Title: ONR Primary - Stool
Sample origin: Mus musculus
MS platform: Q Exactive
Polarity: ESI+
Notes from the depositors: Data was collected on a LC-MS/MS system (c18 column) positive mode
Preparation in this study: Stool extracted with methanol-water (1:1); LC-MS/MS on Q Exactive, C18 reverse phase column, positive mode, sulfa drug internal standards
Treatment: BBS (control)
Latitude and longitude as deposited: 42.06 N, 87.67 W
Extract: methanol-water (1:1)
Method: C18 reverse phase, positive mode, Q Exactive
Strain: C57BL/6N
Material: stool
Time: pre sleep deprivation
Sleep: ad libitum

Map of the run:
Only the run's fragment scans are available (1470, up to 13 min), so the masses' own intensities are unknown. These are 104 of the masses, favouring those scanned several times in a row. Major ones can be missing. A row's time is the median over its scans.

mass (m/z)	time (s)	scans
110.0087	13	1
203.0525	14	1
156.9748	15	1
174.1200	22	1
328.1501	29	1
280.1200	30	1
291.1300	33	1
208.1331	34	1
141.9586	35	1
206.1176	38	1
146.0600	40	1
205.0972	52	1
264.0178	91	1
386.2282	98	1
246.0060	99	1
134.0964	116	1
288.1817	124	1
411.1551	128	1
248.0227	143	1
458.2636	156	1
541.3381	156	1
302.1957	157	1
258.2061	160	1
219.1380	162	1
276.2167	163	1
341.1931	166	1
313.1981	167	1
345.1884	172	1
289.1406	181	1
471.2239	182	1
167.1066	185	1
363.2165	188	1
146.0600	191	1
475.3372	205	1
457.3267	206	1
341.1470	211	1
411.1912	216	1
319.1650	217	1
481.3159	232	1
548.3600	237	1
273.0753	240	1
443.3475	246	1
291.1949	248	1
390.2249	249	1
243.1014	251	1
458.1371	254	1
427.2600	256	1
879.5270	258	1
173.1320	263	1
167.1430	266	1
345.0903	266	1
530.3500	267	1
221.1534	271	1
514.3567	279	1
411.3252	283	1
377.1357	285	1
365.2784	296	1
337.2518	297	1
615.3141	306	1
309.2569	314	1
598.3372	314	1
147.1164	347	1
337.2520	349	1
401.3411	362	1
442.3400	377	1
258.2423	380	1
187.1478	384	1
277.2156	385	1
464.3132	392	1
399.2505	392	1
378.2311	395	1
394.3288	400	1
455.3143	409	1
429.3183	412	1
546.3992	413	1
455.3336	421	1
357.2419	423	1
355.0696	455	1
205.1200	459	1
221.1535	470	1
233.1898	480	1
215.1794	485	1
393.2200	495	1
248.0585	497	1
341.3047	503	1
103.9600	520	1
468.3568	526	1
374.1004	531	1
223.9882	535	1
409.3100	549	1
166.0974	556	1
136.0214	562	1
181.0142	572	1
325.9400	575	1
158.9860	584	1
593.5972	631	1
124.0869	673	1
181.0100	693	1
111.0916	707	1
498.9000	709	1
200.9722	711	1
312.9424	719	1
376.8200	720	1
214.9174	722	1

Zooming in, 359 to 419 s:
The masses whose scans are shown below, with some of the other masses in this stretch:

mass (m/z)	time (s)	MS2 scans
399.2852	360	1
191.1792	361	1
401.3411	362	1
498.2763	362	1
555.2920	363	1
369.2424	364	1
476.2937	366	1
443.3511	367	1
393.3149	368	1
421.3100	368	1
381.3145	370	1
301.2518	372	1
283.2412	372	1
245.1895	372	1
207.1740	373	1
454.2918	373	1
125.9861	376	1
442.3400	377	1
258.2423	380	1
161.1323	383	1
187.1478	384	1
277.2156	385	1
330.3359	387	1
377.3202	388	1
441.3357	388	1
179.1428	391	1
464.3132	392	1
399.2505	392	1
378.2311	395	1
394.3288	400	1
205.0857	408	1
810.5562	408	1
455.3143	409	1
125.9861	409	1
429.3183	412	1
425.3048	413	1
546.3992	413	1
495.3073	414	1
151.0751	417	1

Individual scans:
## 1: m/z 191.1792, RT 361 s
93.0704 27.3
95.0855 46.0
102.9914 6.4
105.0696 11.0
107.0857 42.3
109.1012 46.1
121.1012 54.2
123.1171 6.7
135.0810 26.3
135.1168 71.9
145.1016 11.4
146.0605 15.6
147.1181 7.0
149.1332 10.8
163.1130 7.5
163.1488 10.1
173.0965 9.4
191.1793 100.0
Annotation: Ion formula C14H23+; adduct and structure open.

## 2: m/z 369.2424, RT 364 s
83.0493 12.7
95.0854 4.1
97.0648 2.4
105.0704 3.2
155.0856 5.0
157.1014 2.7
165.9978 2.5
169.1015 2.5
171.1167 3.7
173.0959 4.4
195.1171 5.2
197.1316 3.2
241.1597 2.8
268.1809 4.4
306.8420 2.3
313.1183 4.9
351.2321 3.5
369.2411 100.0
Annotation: Tentative composition C24H33O3+.

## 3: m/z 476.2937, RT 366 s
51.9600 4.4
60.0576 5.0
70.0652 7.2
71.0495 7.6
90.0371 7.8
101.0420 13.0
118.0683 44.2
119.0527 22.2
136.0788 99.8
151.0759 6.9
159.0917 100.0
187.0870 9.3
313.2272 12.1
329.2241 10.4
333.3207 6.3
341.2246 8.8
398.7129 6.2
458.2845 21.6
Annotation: C26H42N3O3S+; most likely C26H41N3O3S as [M+H]+. No structure assigned.
Possible structures for C26H41N3O3S [M+H]+ (probability):
  17% CCCCCCCCCC(=O)NC(Cc1c[nH]c2ccccc12)C(=O)NC(CO)CCSC (in silico)
  83% other

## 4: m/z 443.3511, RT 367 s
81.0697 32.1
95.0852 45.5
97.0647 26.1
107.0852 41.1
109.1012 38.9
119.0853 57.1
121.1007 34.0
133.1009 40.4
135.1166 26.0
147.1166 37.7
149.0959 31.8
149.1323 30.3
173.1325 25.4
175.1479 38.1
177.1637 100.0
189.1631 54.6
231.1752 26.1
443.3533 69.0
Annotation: Level 3: related to the [M+H]+ ion of 22-Hydoxy-2-hopen-1-one, CC(C)(O)C1CCC2(C)C1CCC1(C)C2CCC2C3(C)C(=O)C=CC(C)(C)C3CCC21C, with +O -CH2 (+1.9793 Da). Likely C29H46O3, observed as [M+H]+. The formula is firmer than the structure.

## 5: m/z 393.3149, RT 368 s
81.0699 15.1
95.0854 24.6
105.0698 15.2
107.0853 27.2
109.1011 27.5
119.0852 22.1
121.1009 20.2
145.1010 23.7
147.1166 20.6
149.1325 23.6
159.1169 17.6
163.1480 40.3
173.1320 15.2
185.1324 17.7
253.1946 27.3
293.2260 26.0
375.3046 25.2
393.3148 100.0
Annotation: Ion formula C28H41O+; adduct and structure open.

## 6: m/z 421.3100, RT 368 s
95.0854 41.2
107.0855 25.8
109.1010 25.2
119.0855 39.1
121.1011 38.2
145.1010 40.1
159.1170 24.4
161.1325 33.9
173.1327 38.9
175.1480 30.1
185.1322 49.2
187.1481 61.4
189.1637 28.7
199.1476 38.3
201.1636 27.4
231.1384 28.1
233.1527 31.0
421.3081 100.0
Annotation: Ion formula C29H41O2+; adduct and structure open.

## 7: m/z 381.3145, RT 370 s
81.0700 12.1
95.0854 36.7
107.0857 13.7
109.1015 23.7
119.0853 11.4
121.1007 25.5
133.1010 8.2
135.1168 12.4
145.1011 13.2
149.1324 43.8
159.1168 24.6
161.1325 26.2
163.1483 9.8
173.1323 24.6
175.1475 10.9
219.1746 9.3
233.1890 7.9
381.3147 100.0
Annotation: Ion formula C27H41O+; adduct and structure open.

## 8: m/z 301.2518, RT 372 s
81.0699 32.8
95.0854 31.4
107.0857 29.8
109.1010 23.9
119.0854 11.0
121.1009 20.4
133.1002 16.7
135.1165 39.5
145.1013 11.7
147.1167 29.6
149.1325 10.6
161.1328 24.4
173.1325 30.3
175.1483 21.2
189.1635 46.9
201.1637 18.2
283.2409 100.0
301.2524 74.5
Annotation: Ion formula C21H33O+; adduct and structure open.

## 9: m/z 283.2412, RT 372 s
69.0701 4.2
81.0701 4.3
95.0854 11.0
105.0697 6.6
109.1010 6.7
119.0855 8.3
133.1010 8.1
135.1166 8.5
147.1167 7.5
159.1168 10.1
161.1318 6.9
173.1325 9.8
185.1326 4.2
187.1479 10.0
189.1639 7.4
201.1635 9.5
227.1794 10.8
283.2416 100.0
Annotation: Ion formula C21H31+; adduct and structure open.
Possible structures for C21H34O2 [M+H-2H2O]+ (probability):
  16% C=CC1CCC2C3C(O)CC4CC(O)CCC4(C)C3CCC12C
  9% C=CC1CCC2C3CCC4CC(O)CCC4(C)C3CC(O)C12C
  75% other

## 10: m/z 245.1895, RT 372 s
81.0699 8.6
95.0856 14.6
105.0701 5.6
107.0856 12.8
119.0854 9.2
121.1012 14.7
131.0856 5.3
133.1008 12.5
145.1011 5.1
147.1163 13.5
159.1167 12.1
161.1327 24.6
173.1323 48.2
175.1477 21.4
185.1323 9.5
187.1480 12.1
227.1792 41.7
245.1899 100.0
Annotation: Ion formula C17H25O+; adduct and structure open.

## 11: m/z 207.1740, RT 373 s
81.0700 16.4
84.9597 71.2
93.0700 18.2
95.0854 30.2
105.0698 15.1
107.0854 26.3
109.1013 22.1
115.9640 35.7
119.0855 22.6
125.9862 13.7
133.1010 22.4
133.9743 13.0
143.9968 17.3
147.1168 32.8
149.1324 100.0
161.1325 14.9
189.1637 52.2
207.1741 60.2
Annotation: Ion formula C14H23O+; adduct and structure open.

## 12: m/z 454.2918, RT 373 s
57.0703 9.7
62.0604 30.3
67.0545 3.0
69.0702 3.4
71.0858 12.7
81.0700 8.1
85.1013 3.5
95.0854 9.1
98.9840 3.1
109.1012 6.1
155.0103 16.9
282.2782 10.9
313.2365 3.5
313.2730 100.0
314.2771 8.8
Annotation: Lipid: LPE 16:0 (C21H44NO7P, [M+H]+).

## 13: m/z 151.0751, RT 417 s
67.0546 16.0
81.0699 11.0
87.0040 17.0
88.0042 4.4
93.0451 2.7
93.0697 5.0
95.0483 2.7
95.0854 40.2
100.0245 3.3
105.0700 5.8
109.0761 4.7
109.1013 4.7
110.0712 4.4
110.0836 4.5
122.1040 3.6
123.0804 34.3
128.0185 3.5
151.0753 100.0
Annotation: Mass differences fit CO to 123.0804, CH2O2 to 105.0700. Ion formula C9H11O2+; adduct and structure open. This scan alone may not settle the call.

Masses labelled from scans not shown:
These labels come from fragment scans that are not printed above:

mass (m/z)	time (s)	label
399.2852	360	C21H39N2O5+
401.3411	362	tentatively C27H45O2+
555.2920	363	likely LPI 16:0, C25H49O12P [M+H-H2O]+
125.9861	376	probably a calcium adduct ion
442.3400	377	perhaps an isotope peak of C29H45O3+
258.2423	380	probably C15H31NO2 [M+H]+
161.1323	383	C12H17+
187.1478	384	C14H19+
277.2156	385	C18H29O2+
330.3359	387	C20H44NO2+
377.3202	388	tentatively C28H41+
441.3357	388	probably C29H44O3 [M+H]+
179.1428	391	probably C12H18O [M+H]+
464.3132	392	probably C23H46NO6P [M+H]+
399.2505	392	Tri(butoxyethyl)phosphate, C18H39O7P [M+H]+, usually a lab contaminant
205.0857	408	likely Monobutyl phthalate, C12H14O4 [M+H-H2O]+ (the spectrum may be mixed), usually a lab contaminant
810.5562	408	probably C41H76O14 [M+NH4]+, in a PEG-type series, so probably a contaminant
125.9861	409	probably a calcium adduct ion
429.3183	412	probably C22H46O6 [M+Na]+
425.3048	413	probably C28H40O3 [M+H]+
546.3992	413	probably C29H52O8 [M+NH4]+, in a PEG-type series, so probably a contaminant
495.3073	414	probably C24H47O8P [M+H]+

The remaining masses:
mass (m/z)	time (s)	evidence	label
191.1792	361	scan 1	C14H23+
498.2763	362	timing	probably [M+Na]+ of the molecule that gives 476.2937 (C26H41N3O3S)
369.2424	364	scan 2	tentatively C24H33O3+
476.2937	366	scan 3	probably C26H41N3O3S [M+H]+
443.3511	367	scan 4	probably C29H46O3 [M+H]+
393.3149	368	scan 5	C28H41O+
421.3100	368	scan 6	C29H41O2+
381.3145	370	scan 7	C27H41O+
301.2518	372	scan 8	C21H33O+
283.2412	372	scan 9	C21H31+
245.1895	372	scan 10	C17H25O+
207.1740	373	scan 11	C14H23O+
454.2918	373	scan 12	LPE 16:0, C21H44NO7P [M+H]+
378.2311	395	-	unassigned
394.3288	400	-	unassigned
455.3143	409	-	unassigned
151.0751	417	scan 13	probably C9H11O2+

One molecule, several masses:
- At 366 s, 2 masses probably come from one molecule, C26H41N3O3S: 476.2937 [M+H]+ and 498.2763 [M+Na]+.